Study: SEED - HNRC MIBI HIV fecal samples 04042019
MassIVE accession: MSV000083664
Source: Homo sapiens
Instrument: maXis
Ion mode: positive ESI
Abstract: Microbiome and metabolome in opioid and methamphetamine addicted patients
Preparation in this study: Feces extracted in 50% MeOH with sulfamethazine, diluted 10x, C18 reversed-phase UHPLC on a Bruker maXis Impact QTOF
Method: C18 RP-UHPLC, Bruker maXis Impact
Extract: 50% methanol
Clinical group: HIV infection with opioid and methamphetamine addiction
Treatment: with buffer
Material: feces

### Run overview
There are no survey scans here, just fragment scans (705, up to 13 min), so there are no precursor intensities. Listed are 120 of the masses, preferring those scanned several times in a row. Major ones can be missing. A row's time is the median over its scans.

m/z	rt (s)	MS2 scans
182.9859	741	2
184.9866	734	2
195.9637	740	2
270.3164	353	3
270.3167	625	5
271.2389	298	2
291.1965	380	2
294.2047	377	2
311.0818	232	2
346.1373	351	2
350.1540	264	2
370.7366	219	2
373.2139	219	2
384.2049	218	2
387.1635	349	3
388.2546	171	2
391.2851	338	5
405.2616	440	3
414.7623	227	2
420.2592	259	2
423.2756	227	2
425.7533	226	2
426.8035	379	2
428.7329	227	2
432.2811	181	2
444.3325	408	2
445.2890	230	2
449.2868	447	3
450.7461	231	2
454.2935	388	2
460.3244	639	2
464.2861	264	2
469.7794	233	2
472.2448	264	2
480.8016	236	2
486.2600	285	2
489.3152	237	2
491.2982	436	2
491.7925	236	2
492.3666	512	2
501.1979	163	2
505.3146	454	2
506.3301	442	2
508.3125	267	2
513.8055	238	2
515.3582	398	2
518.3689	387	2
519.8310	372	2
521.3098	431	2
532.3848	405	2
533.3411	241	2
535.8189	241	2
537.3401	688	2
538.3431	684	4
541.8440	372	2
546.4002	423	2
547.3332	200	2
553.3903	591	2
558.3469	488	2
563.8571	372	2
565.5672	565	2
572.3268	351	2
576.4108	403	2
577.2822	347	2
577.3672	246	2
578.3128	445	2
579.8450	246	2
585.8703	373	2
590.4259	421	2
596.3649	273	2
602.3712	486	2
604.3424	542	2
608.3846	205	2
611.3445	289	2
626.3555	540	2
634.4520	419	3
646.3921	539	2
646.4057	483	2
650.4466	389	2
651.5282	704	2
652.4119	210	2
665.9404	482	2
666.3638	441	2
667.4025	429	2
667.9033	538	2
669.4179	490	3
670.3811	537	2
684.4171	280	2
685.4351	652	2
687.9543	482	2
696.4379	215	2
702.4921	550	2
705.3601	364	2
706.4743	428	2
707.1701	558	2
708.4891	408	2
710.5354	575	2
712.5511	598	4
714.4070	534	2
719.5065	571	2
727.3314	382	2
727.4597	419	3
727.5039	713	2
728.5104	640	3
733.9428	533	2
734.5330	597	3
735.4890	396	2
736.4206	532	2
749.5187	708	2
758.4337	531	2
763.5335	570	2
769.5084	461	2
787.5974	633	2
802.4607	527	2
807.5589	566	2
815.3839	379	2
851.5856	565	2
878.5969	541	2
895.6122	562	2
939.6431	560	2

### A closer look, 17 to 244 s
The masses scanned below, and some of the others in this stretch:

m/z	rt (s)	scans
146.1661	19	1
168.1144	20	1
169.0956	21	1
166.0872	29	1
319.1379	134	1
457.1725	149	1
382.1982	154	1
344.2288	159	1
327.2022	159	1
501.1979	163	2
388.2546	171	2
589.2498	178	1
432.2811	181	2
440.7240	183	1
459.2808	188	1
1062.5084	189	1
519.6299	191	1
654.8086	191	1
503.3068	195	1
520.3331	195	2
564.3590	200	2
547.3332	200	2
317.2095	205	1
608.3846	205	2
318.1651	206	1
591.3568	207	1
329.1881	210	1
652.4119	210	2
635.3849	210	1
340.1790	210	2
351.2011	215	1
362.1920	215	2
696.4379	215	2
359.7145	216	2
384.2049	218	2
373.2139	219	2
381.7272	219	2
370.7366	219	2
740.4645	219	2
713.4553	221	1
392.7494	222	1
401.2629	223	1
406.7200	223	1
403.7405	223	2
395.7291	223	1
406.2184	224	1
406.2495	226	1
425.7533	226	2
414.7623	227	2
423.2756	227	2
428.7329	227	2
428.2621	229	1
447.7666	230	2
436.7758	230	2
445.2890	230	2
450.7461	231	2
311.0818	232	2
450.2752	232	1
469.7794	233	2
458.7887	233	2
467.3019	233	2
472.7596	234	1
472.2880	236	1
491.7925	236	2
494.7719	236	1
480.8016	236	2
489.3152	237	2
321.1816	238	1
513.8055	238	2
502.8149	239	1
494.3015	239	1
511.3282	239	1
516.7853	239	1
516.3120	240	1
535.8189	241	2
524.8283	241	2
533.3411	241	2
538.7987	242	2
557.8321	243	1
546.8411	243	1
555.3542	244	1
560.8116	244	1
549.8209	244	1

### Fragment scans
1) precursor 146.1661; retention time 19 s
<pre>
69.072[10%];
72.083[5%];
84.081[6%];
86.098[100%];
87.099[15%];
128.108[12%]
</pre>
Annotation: No confident match or formula.

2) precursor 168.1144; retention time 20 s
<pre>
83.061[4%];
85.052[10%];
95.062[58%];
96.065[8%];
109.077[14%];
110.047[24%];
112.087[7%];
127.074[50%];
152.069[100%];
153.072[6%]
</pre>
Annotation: Peaks explained: 112.087 C5H10N3+, 109.077 C6H9N2+, 95.062 C5H7N2+. C8H14N3O+; most likely C8H13N3O as [M+H]+. No structure assigned.

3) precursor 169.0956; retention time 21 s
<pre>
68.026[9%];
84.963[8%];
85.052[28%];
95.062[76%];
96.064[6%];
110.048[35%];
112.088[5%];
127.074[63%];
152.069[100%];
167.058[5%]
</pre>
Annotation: Mass differences fit NH3 to 152.069. Ion formula probably C4H9N8+. The call may need more than this one scan.
Structure candidates for C4H8N8 [M+H]+, most likely first: 2-(4,6-diamino-1,3,5-triazin-2-yl)guanidine, NC(N)=Nc1nc(N)nc(N)n1 0.29; other 0.71

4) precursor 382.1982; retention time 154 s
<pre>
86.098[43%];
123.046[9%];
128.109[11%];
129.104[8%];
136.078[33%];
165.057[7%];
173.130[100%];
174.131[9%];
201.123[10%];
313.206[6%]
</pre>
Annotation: Tentatively Leu-Tyr-Ser, CC(C)CC(N)C(=O)NC(Cc1ccc(O)cc1)C(=O)NC(CO)C(=O)O or a related isomer (C18H27N3O6, [M+H]+). This scan alone may not settle the call.

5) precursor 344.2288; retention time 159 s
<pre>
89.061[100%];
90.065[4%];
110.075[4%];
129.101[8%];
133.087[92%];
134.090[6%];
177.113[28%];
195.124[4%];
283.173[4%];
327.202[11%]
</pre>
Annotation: Ion formula probably C14H34NO8+. Another ion of the same compound would help confirm this.

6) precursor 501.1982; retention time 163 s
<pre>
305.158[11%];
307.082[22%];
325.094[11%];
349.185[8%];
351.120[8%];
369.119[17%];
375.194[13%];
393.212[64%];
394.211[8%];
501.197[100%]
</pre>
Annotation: Unassigned.

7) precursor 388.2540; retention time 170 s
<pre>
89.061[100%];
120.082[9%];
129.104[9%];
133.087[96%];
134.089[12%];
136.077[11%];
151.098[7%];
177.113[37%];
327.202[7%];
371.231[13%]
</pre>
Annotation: Composition C16H38NO9+; not identified further. Likely class: Organooxygen compounds. This scan alone may not settle the call.

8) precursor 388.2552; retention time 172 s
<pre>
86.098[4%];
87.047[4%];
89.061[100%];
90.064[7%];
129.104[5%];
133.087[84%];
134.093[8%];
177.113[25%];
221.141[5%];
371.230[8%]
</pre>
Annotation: Likely Octaethylene glycol, OCCOCCOCCOCCOCCOCCOCCOCCO (C16H34O9, [M+NH4]+). Likely class: Organooxygen compounds. This scan alone may not settle the call.
Structure candidates for C16H34O9 [M+NH4]+, most likely first: Octaethylene glycol, OCCOCCOCCOCCOCCOCCOCCOCCO 0.82; other 0.18

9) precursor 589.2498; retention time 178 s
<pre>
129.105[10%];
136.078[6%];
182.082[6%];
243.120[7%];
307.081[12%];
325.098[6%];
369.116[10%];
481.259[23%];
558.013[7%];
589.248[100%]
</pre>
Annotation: Unassigned.

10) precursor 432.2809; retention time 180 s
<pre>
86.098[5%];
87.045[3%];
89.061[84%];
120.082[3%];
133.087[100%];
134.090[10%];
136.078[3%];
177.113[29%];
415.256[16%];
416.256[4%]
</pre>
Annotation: Mass differences fit NH3 to 415.256. [M+NH4]+ of C18H38O10; best candidate, uncertain: Nonaethylene glycol, OCCOCCOCCOCCOCCOCCOCCOCCOCCO. Another ion of the same compound would help confirm this.

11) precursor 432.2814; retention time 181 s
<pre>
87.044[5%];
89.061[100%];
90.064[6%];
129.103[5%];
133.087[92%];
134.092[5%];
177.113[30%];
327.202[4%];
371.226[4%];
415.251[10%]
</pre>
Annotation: Composition C18H42NO10+; not identified further. Likely class: Organooxygen compounds. This scan alone may not settle the call.

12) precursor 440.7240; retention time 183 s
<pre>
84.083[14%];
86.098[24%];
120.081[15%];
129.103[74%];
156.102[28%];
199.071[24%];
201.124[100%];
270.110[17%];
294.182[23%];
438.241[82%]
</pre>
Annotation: Low-mass fragments fit 129.103 C6H13N2O+, 120.081 C8H10N+. Commonly read as 120.081 (phenylalanine immonium), though other structures fit.

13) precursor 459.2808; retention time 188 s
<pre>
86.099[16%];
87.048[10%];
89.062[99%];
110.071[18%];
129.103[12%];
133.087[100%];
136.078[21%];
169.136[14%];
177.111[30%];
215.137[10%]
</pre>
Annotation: Low-mass fragments fit 110.071 C5H8N3+. Commonly read as 110.071 (histidine immonium), though other structures fit.

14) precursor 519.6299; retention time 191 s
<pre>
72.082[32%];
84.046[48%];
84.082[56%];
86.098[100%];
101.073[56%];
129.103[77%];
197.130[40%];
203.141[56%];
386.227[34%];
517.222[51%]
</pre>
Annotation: Low-mass fragments fit 129.103 C6H13N2O+, 84.082 C5H10N+. Commonly read as 84.082 (lysine or pipecolate immonium), though other structures fit.

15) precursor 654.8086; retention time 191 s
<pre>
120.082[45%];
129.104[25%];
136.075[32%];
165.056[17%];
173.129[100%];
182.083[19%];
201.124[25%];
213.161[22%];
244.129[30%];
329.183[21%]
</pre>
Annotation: Low-mass fragments fit 173.129 C8H17N2O2+, 129.104 C6H13N2O+, 120.082 C8H10N+. Commonly read as 120.082 (phenylalanine immonium), though other structures fit.

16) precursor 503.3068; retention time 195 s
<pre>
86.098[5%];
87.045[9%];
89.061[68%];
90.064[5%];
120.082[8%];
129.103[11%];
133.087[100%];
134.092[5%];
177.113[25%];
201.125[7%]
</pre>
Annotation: Fragment formulas: 177.113 C8H17O4+, 89.061 C4H9O2+, 87.045 C4H7O2+. undecaethylene glycol, C22H46O12, [M+H]+, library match (level 2). SMILES OCCOCCOCCOCCOCCOCCOCCOCCOCCOCCOCCO

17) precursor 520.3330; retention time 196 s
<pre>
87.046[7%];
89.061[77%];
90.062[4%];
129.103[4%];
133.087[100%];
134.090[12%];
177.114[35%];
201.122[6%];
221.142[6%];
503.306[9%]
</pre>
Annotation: Elutes with scan 16, and together they fit one molecule, C22H46O12, as [M+H]+ there and [M+NH4]+ here. Likely undecaethylene glycol, OCCOCCOCCOCCOCCOCCOCCOCCOCCOCCOCCO (C22H46O12, [M+NH4]+). This scan alone may not settle the call.
Structure candidates for C22H46O12 [M+NH4]+, most likely first: undecaethylene glycol, OCCOCCOCCOCCOCCOCCOCCOCCOCCOCCOCCO 0.76; CCOC(O)COCCOCCOCCOCCOCCOCCOCCOCCOCCO 0.06; other 0.18

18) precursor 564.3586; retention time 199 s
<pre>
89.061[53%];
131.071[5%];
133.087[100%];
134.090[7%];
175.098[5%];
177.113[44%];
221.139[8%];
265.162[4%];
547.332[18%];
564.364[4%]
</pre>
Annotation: [M+NH4]+ of C24H50O13: dodecaethylene glycol, OCCOCCOCCOCCOCCOCCOCCOCCOCCOCCOCCOCCO. Likely class: Organooxygen compounds. This scan alone may not settle the call.
Structure candidates for C24H50O13 [M+NH4]+, most likely first: dodecaethylene glycol, OCCOCCOCCOCCOCCOCCOCCOCCOCCOCCOCCOCCO 0.91; other 0.09

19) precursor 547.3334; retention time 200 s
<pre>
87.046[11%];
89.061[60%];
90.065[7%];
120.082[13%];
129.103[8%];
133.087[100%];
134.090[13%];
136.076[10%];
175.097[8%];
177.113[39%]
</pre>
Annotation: Comes out with scan 18, and the two masses fit one molecule, C24H50O13, as [M+NH4]+ there and [M+H]+ here. From this scan alone: Low-mass fragments fit 129.103 C6H13N2O+, 120.082 C8H10N+, 89.061 C4H9O2+. Commonly read as 89.061 (polyethylene glycol unit), though other structures fit.

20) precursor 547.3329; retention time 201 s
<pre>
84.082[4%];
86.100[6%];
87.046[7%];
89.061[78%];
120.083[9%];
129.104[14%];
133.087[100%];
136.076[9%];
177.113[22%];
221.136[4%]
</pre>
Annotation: Comes out with scan 18, and together they fit one molecule, C24H50O13, as [M+NH4]+ there and [M+H]+ here. Going by this scan only: Low-mass fragments fit 136.076 C8H10NO+, 89.061 C4H9O2+. Commonly read as 89.061 (polyethylene glycol unit), though other structures fit.

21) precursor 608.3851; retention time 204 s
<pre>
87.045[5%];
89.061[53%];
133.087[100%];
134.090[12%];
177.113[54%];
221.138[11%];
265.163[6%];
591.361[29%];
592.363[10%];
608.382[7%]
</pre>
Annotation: Mass differences fit NH3 to 591.361. Likely HO-PEG13-OH, OCCOCCOCCOCCOCCOCCOCCOCCOCCOCCOCCOCCOCCO (C26H54O14, [M+NH4]+). Likely class: Organooxygen compounds. This scan alone may not settle the call.
Structure candidates for C26H54O14 [M+NH4]+, most likely first: HO-PEG13-OH, OCCOCCOCCOCCOCCOCCOCCOCCOCCOCCOCCOCCOCCO 0.89; other 0.11

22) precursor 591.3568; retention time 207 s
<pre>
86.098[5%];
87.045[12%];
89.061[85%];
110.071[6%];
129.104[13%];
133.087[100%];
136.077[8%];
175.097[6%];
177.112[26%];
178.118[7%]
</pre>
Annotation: Appears at about the same time as scan 21, and the two masses fit one molecule, C26H54O14, as [M+NH4]+ there and [M+H]+ here. So this ion is probably C26H55O14+.

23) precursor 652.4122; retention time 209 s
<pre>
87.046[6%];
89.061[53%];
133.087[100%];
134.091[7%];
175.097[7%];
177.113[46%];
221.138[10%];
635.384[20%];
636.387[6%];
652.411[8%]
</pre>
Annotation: Likely HO-PEG14-OH, OCCOCCOCCOCCOCCOCCOCCOCCOCCOCCOCCOCCOCCOCCO (C28H58O15, [M+NH4]+). This scan alone may not settle the call.
Structure candidates for C28H58O15 [M+NH4]+, most likely first: HO-PEG14-OH, OCCOCCOCCOCCOCCOCCOCCOCCOCCOCCOCCOCCOCCOCCO 0.76; other 0.24

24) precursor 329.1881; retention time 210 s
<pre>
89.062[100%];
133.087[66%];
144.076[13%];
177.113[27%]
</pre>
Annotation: Ion formula probably C19H25N2O3+. This scan alone may not settle the call. Some main peaks are unassigned, so the spectrum may be mixed.

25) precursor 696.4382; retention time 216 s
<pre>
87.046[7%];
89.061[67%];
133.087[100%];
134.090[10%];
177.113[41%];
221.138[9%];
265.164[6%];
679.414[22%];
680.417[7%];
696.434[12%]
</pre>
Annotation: Mass differences fit NH3 to 679.414. [M+NH4]+ of C30H62O16; best candidate, uncertain: HO-PEG15-OH, OCCOCCOCCOCCOCCOCCOCCOCCOCCOCCOCCOCCOCCOCCOCCO. This scan alone may not settle the call.
Structure candidates for C30H62O16 [M+NH4]+, most likely first: HO-PEG15-OH, OCCOCCOCCOCCOCCOCCOCCOCCOCCOCCOCCOCCOCCOCCOCCO 0.65; other 0.35

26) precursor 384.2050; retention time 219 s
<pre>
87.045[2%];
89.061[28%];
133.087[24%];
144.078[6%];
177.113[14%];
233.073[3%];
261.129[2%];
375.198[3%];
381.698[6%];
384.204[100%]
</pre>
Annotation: Low-mass fragments fit 87.045 C4H7O2+.

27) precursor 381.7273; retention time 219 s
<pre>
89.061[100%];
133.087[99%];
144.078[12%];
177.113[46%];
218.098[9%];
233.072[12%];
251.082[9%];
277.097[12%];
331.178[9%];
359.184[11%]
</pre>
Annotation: Low-mass fragments fit 144.078 C5H10N3O2+.

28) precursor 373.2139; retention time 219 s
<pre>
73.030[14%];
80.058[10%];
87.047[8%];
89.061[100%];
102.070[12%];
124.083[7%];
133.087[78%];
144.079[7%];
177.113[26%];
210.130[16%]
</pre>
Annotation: Likely magnesium adduct ion: MgC17H35NO4S+.

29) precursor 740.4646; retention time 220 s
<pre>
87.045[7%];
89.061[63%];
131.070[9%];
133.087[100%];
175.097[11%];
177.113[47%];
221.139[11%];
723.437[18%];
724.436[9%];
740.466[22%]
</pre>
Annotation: Fragment formulas: 724.436 C31H66NO17+, 221.139 C10H21O5+, 177.113 C8H17O4+, 175.097 C8H15O4+, 131.070 C6H11O3+, 89.061 C4H9O2+. [M+NH4]+ of C32H66O17; best candidate, uncertain: HO-PEG16-OH, OCCOCCOCCOCCOCCOCCOCCOCCOCCOCCOCCOCCOCCOCCOCCOCCO. Likely class: Organooxygen compounds.
Structure candidates for C32H66O17 [M+NH4]+, most likely first: HO-PEG16-OH, OCCOCCOCCOCCOCCOCCOCCOCCOCCOCCOCCOCCOCCOCCOCCOCCO 0.68; other 0.32

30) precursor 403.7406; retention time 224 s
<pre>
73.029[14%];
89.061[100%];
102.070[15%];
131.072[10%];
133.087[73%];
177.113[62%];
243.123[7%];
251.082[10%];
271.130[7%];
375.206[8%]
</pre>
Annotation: Low-mass fragments fit 73.029 C3H5O2+.

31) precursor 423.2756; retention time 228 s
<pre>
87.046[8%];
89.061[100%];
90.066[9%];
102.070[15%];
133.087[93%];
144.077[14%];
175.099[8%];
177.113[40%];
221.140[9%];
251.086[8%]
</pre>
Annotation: Low-mass fragments fit 144.077 C5H10N3O2+.

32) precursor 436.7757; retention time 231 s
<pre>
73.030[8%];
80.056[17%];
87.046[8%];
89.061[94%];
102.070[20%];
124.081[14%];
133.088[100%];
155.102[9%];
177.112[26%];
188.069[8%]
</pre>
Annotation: Low-mass fragments fit 89.061 C4H9O2+, 73.030 C3H5O2+. Commonly read as 89.061 (polyethylene glycol unit), though other structures fit.

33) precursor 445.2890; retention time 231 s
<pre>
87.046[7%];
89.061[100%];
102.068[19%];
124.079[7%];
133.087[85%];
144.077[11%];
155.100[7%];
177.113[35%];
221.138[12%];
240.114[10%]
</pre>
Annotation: No annotation.

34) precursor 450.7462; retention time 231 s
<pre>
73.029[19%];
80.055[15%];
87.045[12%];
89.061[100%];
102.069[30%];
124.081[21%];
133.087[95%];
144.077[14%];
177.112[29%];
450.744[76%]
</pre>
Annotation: Low-mass fragments fit 144.077 C5H10N3O2+, 73.029 C3H5O2+.

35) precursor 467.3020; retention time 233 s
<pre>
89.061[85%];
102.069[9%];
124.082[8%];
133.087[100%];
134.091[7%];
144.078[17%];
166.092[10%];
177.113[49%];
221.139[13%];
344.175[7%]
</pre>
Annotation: C27H39N4O3+; most likely C27H38N4O3 as [M+H]+. No structure assigned. Likely class: Carboxylic acids and derivatives. This scan alone may not settle the call.
Structure candidates for C27H38N4O3 [M+H]+, most likely first: CC(C)C(C(=O)NC(Cc1ccccc1)CC(O)C(N)Cc1ccccc1)N1CCCNC1=O 0.40; other 0.60

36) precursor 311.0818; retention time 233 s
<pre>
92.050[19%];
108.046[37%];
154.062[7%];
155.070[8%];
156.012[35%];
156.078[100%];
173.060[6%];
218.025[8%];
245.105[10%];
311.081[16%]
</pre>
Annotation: Likely Sulfadimethoxine, COc1cc(NS(=O)(=O)c2ccc(N)cc2)nc(OC)n1 (C12H14N4O4S, [M+H]+). Likely class: Benzene and substituted derivatives.
Structure candidates for C12H14N4O4S [M+H]+, most likely first: Sulfadimethoxine, COc1cc(NS(=O)(=O)c2ccc(N)cc2)nc(OC)n1 0.79; sulphamoprine, COc1cc(OC)nc(NS(=O)(=O)c2ccc(N)cc2)n1 0.09; Sulfadoxine, COc1ncnc(NS(=O)(=O)c2ccc(N)cc2)c1OC 0.05; other 0.07

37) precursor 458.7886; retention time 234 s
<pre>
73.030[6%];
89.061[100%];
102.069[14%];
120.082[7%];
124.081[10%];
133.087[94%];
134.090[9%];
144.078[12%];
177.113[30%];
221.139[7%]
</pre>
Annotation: Low-mass fragments fit 120.082 C8H10N+.

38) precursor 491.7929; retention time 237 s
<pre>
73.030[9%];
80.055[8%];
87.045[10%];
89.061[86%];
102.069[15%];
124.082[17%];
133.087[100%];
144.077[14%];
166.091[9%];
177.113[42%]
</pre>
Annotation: Low-mass fragments fit 144.077 C5H10N3O2+, 87.045 C4H7O2+.

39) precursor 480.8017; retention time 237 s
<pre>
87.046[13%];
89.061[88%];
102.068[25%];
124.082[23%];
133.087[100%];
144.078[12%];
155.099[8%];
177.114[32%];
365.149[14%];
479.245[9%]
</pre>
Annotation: Low-mass fragments fit 89.061 C4H9O2+. Commonly read as 89.061 (polyethylene glycol unit), though other structures fit.

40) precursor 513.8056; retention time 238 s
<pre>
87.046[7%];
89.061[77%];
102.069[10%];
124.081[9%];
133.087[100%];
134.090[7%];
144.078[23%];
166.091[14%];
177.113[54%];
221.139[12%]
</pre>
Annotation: Low-mass fragments fit 144.078 C5H10N3O2+.

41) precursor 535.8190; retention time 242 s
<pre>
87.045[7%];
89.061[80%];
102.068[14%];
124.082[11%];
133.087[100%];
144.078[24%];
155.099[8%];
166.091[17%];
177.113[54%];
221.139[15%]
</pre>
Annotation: Low-mass fragments fit 144.078 C5H10N3O2+.

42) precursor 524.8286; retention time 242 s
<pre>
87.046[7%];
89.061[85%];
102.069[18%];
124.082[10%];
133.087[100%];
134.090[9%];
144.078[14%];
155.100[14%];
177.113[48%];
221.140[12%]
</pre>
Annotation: Low-mass fragments fit 89.061 C4H9O2+. Commonly read as 89.061 (polyethylene glycol unit), though other structures fit.

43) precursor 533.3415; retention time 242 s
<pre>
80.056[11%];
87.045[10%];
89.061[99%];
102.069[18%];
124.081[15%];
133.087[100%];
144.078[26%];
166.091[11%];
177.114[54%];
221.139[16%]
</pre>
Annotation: Low-mass fragments fit 87.045 C4H7O2+.

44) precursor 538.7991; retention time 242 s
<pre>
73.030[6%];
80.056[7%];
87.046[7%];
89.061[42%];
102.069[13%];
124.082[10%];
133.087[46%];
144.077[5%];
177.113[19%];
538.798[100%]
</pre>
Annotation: Low-mass fragments fit 144.077 C5H10N3O2+.

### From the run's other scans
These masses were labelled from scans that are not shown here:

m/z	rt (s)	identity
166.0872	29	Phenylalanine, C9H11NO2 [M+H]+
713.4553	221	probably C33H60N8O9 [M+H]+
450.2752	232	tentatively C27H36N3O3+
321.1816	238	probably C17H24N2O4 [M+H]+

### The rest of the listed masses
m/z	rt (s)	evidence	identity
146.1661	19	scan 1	unlabelled
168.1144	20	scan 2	probably C8H13N3O [M+H]+
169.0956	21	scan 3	tentatively C4H9N8+
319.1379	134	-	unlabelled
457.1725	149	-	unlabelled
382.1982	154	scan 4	tentatively Leu-Tyr-Ser or an isomer, C18H27N3O6 [M+H]+
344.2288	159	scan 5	tentatively C14H34NO8+
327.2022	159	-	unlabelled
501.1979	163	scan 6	unlabelled
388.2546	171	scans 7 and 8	likely Octaethylene glycol, C16H34O9 [M+NH4]+, usually a lab contaminant
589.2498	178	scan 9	unlabelled
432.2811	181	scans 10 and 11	tentatively Nonaethylene glycol, C18H38O10 [M+NH4]+, usually a lab contaminant
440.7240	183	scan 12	unlabelled
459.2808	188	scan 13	unlabelled
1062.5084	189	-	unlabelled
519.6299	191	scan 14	unlabelled
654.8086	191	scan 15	unlabelled
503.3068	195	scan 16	putatively undecaethylene glycol, C22H46O12 [M+H]+, usually a lab contaminant
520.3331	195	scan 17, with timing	probably [M+NH4]+ of the molecule that gives 503.3068 (putatively undecaethylene glycol), usually a lab contaminant
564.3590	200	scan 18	likely dodecaethylene glycol, C24H50O13 [M+NH4]+, usually a lab contaminant
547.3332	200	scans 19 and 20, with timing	probably [M+H]+ of the molecule that gives 564.3590 (likely dodecaethylene glycol), usually a lab contaminant
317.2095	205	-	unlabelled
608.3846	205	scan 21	likely HO-PEG13-OH, C26H54O14 [M+NH4]+, usually a lab contaminant
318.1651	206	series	probably a PEG-type polymer or detergent, one of a series with steps of C2H4O
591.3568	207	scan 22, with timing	probably [M+H]+ of the molecule that gives 608.3846 (likely HO-PEG13-OH), usually a lab contaminant
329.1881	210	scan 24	tentatively C19H25N2O3+ (the spectrum may be mixed)
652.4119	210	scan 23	likely HO-PEG14-OH, C28H58O15 [M+NH4]+, usually a lab contaminant
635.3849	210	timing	probably [M+H]+ of the molecule that gives 652.4119 (likely HO-PEG14-OH), usually a lab contaminant
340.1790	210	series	probably a PEG-type polymer or detergent, one of a series with steps of C2H4O
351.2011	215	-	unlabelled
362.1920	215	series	probably a PEG-type polymer or detergent, one of a series with steps of C2H4O
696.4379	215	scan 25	tentatively HO-PEG15-OH, C30H62O16 [M+NH4]+, usually a lab contaminant
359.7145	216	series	probably a PEG-type polymer or detergent, one of a series with steps of C2H4O
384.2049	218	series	probably a PEG-type polymer or detergent, one of a series with steps of C2H4O
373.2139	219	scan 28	probably a magnesium adduct ion
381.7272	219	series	probably a PEG-type polymer or detergent, one of a series with steps of C2H4O
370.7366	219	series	probably a PEG-type polymer or detergent, one of a series with steps of C2H4O
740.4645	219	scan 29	tentatively HO-PEG16-OH, C32H66O17 [M+NH4]+, usually a lab contaminant
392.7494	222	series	probably a PEG-type polymer or detergent, one of a series with steps of C2H4O
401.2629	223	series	probably a PEG-type polymer or detergent, one of a series with steps of C2H4O
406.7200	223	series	probably a PEG-type polymer or detergent, one of a series with steps of C2H4O
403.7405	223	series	probably a PEG-type polymer or detergent, one of a series with steps of C2H4O
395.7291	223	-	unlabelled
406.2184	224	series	probably a PEG-type polymer or detergent, one of a series with steps of C2H4O
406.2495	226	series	probably a PEG-type polymer or detergent, one of a series with steps of C2H4O
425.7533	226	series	probably a PEG-type polymer or detergent, one of a series with steps of C2H4O
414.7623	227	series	probably a PEG-type polymer or detergent, one of a series with steps of C2H4O
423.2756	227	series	probably a PEG-type polymer or detergent, one of a series with steps of C2H4O
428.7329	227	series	probably a PEG-type polymer or detergent, one of a series with steps of C2H4O
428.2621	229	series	probably a PEG-type polymer or detergent, one of a series with steps of C2H4O
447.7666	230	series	probably a PEG-type polymer or detergent, one of a series with steps of C2H4O
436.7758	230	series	probably a PEG-type polymer or detergent, one of a series with steps of C2H4O
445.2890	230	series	probably a PEG-type polymer or detergent, one of a series with steps of C2H4O
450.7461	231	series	probably a PEG-type polymer or detergent, one of a series with steps of C2H4O
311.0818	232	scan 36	likely Sulfadimethoxine, C12H14N4O4S [M+H]+, often an added standard
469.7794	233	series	probably a PEG-type polymer or detergent, one of a series with steps of C2H4O
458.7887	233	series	probably a PEG-type polymer or detergent, one of a series with steps of C2H4O
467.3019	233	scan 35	probably C27H38N4O3 [M+H]+
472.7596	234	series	probably a PEG-type polymer or detergent, one of a series with steps of C2H4O
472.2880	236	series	probably a PEG-type polymer or detergent, one of a series with steps of C2H4O
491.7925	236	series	probably a PEG-type polymer or detergent, one of a series with steps of C2H4O
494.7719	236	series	probably a PEG-type polymer or detergent, one of a series with steps of C2H4O
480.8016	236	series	probably a PEG-type polymer or detergent, one of a series with steps of C2H4O
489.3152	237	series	probably a PEG-type polymer or detergent, one of a series with steps of C2H4O
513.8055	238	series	probably a PEG-type polymer or detergent, one of a series with steps of C2H4O
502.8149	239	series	probably a PEG-type polymer or detergent, one of a series with steps of C2H4O
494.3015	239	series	probably a PEG-type polymer or detergent, one of a series with steps of C2H4O
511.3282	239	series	probably a PEG-type polymer or detergent, one of a series with steps of C2H4O
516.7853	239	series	probably a PEG-type polymer or detergent, one of a series with steps of C2H4O
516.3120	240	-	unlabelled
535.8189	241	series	probably a PEG-type polymer or detergent, one of a series with steps of C2H4O
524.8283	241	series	probably a PEG-type polymer or detergent, one of a series with steps of C2H4O
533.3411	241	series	probably a PEG-type polymer or detergent, one of a series with steps of C2H4O
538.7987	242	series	probably a PEG-type polymer or detergent, one of a series with steps of C2H4O
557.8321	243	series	probably a PEG-type polymer or detergent, one of a series with steps of C2H4O
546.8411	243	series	probably a PEG-type polymer or detergent, one of a series with steps of C2H4O
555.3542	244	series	probably a PEG-type polymer or detergent, one of a series with steps of C2H4O
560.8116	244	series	probably a PEG-type polymer or detergent, one of a series with steps of C2H4O
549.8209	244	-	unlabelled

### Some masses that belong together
- At 195 s, 2 masses probably come from one molecule, putatively undecaethylene glycol (C22H46O12), usually a lab contaminant: 503.3068 [M+H]+ and 520.3331 [M+NH4]+.
- At 200 s, 2 masses probably come from one molecule, likely dodecaethylene glycol (C24H50O13), usually a lab contaminant: 564.3590 [M+NH4]+ and 547.3332 [M+H]+.
- At 205 s, 2 masses probably come from one molecule, likely HO-PEG13-OH (C26H54O14), usually a lab contaminant: 608.3846 [M+NH4]+ and 591.3568 [M+H]+.
- At 210 s, 2 masses probably come from one molecule, likely HO-PEG14-OH (C28H58O15), usually a lab contaminant: 652.4119 [M+NH4]+ and 635.3849 [M+H]+.